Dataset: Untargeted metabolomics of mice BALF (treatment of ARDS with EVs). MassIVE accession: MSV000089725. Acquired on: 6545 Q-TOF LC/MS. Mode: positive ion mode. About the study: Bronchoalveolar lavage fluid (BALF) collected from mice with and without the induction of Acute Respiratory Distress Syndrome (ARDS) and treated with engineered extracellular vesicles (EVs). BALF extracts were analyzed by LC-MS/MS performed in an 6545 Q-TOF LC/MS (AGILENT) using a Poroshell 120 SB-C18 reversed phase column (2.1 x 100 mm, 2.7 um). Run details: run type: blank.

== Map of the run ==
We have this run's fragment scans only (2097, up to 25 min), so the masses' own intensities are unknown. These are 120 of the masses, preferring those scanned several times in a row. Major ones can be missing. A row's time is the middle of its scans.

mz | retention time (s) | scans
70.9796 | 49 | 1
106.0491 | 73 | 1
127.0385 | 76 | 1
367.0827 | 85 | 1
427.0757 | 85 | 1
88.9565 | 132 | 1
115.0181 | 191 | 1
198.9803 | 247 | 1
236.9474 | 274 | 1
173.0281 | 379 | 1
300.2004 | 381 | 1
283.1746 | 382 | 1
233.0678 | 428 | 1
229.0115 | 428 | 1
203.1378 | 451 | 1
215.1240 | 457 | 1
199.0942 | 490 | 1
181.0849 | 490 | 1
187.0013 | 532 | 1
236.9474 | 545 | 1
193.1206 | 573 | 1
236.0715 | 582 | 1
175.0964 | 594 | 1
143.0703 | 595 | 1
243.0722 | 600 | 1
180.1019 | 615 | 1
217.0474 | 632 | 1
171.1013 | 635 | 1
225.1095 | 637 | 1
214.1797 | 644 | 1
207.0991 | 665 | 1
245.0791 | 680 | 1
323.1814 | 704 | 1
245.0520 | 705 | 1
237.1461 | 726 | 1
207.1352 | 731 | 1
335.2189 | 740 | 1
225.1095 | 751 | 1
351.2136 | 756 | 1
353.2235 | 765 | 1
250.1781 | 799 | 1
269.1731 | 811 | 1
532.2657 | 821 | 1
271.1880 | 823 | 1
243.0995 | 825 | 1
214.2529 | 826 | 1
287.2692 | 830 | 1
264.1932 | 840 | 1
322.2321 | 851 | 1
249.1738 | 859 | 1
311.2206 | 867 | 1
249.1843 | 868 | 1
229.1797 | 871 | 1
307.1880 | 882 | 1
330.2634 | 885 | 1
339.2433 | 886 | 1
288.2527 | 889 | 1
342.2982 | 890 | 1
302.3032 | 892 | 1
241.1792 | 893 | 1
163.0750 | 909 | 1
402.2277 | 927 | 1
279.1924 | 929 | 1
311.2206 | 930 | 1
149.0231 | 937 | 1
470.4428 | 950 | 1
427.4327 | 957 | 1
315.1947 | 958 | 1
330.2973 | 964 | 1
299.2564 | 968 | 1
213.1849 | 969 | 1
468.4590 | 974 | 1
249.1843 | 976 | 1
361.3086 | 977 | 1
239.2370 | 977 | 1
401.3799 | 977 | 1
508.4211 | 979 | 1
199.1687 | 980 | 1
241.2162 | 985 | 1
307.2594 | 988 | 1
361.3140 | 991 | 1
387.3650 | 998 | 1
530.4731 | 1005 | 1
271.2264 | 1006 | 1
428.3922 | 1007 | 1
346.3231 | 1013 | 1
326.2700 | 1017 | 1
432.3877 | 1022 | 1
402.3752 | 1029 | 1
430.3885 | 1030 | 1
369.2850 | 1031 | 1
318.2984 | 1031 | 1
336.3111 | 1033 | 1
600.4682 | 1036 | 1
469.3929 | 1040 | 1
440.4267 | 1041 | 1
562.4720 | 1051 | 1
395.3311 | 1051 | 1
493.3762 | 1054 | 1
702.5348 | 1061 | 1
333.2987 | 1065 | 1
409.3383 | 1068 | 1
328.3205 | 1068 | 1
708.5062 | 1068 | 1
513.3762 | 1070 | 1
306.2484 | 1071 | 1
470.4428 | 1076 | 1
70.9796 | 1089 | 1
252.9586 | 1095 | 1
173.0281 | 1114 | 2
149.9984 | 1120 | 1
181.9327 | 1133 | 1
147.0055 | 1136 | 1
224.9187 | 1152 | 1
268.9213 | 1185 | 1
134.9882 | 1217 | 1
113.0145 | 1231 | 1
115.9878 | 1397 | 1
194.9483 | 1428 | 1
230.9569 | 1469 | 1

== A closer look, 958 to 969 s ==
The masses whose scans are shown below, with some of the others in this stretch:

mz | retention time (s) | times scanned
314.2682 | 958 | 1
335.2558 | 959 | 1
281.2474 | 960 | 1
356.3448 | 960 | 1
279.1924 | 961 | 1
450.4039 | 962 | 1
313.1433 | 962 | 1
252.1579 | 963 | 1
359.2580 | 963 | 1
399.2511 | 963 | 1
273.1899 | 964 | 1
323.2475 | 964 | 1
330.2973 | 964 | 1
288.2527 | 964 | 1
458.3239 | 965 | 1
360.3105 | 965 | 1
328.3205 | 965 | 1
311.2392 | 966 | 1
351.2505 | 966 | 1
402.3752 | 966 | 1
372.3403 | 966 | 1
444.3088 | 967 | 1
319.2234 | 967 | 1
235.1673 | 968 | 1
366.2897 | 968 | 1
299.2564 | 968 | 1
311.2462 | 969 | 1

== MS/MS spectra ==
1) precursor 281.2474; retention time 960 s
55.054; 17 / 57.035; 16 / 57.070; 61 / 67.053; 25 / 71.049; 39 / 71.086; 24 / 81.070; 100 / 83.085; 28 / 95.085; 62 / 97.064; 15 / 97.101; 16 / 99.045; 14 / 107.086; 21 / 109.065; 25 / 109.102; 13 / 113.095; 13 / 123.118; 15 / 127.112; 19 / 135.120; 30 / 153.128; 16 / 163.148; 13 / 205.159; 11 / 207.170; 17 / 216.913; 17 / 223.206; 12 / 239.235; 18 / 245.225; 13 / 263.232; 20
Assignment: Composition C18H33O2+; not identified further. Estimated probability 0.97.
Peaks: 55.054 C4H7+; 57.070 C4H9+; 67.053 C5H7+; 71.049 C4H7O+; 71.086 C5H11+; 81.070 C6H9+; 83.085 C6H11+; 95.085 C7H11+; 97.064 C6H9O+; 97.101 C7H13+; 99.045 C5H7O2+; 107.086 C8H11+; 109.065 C7H9O+; 109.102 C8H13+; 123.118 C9H15+; 127.112 C8H15O+; 153.128 C10H17O+; 163.148 C12H19+; 223.206 C15H27O+ (loss of C3H6O)

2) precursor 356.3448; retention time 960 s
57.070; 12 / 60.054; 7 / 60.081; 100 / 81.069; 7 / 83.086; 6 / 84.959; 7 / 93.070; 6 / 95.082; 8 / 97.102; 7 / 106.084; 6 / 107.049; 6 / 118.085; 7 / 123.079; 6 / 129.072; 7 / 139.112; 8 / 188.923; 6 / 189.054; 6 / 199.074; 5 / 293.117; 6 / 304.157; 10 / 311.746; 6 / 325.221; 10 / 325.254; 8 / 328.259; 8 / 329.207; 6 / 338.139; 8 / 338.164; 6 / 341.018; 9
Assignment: Small ions: 97.102 C7H13+, 83.086 C6H11+, 60.081 C3H10N+, 57.070 C4H9+. No formula scored well. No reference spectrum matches.

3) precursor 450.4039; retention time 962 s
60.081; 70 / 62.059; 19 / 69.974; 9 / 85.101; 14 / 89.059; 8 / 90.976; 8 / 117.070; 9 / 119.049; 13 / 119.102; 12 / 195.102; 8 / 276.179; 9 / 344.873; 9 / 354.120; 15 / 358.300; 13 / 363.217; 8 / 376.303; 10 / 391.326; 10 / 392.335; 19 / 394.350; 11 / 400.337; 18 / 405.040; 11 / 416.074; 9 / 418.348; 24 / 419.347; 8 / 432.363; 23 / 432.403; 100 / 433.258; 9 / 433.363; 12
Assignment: Small ions: 117.070 C9H9+, 89.059 C4H9O2+, 85.101 C6H13+, 62.059 C2H8NO+, 60.081 C3H10N+. No formula scored well. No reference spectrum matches.

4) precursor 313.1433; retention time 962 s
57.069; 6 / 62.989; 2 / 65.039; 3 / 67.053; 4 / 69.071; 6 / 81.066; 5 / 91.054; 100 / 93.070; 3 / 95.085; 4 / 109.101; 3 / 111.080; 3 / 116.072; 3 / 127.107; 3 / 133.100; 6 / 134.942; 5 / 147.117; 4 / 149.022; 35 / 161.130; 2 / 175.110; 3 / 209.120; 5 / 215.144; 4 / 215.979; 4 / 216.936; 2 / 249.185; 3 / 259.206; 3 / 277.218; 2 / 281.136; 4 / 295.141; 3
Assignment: [M+H]+ of C19H20O4; a weak lead is Benzyl butyl phthalate, CCCCOC(=O)c1ccccc1C(=O)OCc1ccccc1 or something close to it. Estimated probability 0.59.
Peaks: 57.069 C4H9+; 69.071 C5H9+; 91.054 C7H7+; 133.100 C10H13+; 147.117 C11H15+

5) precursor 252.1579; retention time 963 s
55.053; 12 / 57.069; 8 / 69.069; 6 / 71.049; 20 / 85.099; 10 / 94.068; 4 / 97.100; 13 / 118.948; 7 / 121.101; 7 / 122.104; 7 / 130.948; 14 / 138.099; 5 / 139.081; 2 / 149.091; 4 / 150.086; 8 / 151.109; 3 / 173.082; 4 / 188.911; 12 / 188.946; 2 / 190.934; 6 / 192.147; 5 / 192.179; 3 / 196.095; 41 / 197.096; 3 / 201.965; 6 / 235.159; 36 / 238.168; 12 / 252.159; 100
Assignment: Mass differences fit C4H8 to 196.095. Small ions: 121.101 C9H13+, 69.069 C5H9+. No formula scored well. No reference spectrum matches.

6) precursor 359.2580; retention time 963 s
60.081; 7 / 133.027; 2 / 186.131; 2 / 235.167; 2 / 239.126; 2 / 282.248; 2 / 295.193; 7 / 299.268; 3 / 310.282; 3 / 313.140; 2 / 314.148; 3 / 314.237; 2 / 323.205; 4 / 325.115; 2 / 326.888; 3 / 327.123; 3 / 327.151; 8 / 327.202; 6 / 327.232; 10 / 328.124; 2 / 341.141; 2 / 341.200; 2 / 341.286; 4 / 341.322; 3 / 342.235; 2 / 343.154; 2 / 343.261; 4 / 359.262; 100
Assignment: Mass differences fit CH4O to 327.232, CH3NO to 314.237. Small ions: 60.081 C3H10N+. No formula scored well. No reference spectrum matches.

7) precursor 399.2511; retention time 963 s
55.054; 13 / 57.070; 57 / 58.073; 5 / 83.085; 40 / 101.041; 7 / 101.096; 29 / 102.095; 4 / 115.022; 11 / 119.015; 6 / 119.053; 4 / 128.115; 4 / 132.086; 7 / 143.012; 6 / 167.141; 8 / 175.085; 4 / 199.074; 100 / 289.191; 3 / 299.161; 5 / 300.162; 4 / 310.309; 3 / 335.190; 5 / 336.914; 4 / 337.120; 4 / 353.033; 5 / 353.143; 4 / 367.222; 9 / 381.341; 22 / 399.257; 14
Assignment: Likely Tri(butoxyethyl)phosphate, CCCCOCCOP(=O)(OCCOCCCC)OCCOCCCC (C18H39O7P, [M+H]+). Estimated probability 0.79.
Peaks: 55.054 C4H7+; 57.070 C4H9+; 83.085 C6H11+; 101.096 C6H13O+; 199.074 C6H16O5P+; 299.161 C12H28O6P+; 367.222 C17H36O6P+ (loss of CH4O)
Ranked candidates for C18H39O7P [M+H]+: Tri(butoxyethyl)phosphate, CCCCOCCOP(=O)(OCCOCCCC)OCCOCCCC, p=79%; tris[2-(2-methylpropoxy)ethyl] phosphate, CC(C)COCCOP(=O)(OCCOCC(C)C)OCCOCC(C)C, p=4%; other, p=17%

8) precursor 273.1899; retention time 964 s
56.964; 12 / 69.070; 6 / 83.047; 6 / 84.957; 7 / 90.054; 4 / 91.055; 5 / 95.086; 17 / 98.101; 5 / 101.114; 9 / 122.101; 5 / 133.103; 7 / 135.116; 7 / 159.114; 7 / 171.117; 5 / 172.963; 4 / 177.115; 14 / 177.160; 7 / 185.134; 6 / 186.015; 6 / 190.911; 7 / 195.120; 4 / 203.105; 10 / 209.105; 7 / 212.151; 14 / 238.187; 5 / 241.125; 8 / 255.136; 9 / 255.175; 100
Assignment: Small ions: 95.086 C7H11+, 69.070 C5H9+. No formula scored well. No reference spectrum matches.

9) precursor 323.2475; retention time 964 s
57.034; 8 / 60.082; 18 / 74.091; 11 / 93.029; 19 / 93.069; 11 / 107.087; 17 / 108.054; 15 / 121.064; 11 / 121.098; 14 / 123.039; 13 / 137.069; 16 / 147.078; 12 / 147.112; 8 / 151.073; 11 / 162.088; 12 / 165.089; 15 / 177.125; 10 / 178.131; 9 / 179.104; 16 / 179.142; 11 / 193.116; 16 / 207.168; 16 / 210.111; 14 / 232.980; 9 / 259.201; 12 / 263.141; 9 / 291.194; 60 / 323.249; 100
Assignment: Small ions: 60.082 C3H10N+, 57.034 C3H5O+. No formula scored well. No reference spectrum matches.

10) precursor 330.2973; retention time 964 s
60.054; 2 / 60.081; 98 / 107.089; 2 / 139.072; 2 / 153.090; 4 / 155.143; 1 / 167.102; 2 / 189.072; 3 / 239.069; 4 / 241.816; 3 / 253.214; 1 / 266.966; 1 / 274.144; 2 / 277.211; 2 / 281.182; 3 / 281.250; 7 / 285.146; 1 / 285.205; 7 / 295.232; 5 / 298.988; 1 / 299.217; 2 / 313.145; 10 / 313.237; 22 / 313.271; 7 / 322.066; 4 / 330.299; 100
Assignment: Small ions: 60.081 C3H10N+. No formula scored well. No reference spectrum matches.

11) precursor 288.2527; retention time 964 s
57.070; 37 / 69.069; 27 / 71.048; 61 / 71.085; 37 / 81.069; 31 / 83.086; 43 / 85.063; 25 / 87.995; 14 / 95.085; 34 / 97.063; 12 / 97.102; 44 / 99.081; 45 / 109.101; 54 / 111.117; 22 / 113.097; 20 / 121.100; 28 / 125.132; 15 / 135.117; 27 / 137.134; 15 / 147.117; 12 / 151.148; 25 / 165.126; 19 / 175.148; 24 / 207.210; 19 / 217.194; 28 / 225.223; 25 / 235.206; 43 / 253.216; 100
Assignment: C16H34NO3+; most likely C16H30O3 as [M+NH4]+. No structure assigned. Estimated probability 0.95.
Peaks: 57.070 C4H9+; 69.069 C5H9+; 71.048 C4H7O+; 71.085 C5H11+; 81.069 C6H9+; 83.086 C6H11+; 95.085 C7H11+; 97.102 C7H13+; 99.081 C6H11O+; 109.101 C8H13+; 111.117 C8H15+; 113.097 C7H13O+; 125.132 C9H17+; 135.117 C10H15+; 137.134 C10H17+; 147.117 C11H15+; 151.148 C11H19+; 175.148 C13H19+; 207.210 C15H27+; 217.194 C16H25+; 225.223 C15H29O+ (loss of CH5NO2); 235.206 C16H27O+ (loss of 2 H2O + NH3); 253.216 C16H29O2+ (loss of H2O + NH3)

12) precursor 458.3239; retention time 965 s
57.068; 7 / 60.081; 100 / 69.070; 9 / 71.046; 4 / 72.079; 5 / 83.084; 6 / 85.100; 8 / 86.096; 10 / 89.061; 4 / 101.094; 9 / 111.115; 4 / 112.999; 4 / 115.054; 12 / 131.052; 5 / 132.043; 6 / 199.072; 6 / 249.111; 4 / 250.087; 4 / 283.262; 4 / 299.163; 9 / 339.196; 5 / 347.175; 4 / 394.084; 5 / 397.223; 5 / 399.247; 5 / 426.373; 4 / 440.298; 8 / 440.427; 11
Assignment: Small ions: 86.096 C5H12N+, 69.070 C5H9+, 60.081 C3H10N+. No formula scored well. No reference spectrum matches.

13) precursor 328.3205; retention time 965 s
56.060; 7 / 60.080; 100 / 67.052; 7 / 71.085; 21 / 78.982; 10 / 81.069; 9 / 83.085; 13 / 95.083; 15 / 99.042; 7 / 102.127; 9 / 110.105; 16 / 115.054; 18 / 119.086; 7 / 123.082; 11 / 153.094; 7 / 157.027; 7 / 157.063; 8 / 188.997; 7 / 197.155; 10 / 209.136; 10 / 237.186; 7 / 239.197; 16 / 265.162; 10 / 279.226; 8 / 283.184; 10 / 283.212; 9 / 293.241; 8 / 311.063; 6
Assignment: Tentative composition C20H42NO2+. Estimated probability 0.69.
Peaks: 60.080 C3H10N+; 71.085 C5H11+; 83.085 C6H11+; 119.086 C9H11+; 123.082 C8H11O+

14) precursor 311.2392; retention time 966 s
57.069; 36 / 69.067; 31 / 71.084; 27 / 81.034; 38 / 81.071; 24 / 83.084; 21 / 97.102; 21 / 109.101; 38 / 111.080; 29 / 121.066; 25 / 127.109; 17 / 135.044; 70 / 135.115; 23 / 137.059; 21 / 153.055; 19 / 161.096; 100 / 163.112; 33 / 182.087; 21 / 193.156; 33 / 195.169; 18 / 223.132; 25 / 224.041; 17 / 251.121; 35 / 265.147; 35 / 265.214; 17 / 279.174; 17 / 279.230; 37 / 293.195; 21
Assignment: Small ions: 109.101 C8H13+, 97.102 C7H13+, 81.071 C6H9+. No formula scored well. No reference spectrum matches.

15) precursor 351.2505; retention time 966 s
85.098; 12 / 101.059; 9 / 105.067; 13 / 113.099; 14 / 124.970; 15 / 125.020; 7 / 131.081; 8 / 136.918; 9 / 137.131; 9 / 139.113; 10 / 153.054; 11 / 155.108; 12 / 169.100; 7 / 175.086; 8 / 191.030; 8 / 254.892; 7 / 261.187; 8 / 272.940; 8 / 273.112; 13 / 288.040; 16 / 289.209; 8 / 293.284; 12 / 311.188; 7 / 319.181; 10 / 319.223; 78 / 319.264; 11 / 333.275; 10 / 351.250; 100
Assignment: Mass differences fit CH4O to 319.223. Small ions: 155.108 C9H15O2+, 131.081 C5H11N2O2+. No formula scored well. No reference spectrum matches.

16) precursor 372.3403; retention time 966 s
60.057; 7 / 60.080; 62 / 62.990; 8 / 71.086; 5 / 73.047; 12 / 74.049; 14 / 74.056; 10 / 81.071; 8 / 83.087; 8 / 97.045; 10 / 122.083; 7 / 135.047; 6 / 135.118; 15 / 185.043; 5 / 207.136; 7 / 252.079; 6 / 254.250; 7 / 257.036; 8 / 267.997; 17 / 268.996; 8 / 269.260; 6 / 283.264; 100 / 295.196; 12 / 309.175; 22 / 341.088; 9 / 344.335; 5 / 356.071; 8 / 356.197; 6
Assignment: Small ions: 83.087 C6H11+, 71.086 C5H11+, 60.080 C3H10N+. No formula scored well. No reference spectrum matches.

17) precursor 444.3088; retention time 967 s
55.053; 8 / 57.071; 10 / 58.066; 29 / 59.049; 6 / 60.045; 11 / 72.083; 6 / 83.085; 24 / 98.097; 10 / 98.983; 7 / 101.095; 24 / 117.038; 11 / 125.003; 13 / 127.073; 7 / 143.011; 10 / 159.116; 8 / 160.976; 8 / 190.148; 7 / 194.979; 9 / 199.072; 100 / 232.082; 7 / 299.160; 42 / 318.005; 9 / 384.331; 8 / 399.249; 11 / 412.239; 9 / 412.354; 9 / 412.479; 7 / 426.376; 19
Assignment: Mass differences fit C2H7N to 399.249. Small ions: 98.097 C6H12N+, 83.085 C6H11+, 60.045 C2H6NO+, 59.049 C3H7O+, 58.066 C3H8N+. No formula scored well. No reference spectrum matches.

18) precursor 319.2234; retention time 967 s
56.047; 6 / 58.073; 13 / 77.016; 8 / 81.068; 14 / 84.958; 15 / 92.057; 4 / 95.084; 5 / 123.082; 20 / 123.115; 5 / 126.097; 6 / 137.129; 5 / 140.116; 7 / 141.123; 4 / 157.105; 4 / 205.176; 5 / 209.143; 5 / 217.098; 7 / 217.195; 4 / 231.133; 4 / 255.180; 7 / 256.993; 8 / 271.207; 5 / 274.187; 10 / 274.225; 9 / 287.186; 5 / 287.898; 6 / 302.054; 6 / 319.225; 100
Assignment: Small ions: 123.082 C8H11O+. No formula scored well. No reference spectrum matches.

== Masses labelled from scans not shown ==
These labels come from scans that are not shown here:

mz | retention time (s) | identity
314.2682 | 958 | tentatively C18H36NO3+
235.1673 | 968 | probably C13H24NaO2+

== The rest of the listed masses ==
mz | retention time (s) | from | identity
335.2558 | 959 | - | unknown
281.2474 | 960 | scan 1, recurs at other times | C18H33O2+ (perhaps background, or a peak's tail)
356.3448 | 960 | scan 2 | unknown
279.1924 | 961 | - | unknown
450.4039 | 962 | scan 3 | unknown
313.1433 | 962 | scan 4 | tentatively Benzyl butyl phthalate or an isomer, C19H20O4 [M+H]+, usually a lab contaminant
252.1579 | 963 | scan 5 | unknown
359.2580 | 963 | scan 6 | unknown
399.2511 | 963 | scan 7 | likely Tri(butoxyethyl)phosphate, C18H39O7P [M+H]+, usually a lab contaminant
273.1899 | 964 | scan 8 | unknown
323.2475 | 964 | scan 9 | unknown
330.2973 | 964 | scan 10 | unknown
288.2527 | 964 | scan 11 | probably C16H30O3 [M+NH4]+
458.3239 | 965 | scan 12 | unknown
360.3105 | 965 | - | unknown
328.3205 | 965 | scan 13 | tentatively C20H42NO2+
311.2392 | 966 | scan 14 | unknown
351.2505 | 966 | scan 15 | unknown
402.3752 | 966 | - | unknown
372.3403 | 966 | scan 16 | unknown
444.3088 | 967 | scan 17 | unknown
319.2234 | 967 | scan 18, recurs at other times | unknown (perhaps background, or a peak's tail)
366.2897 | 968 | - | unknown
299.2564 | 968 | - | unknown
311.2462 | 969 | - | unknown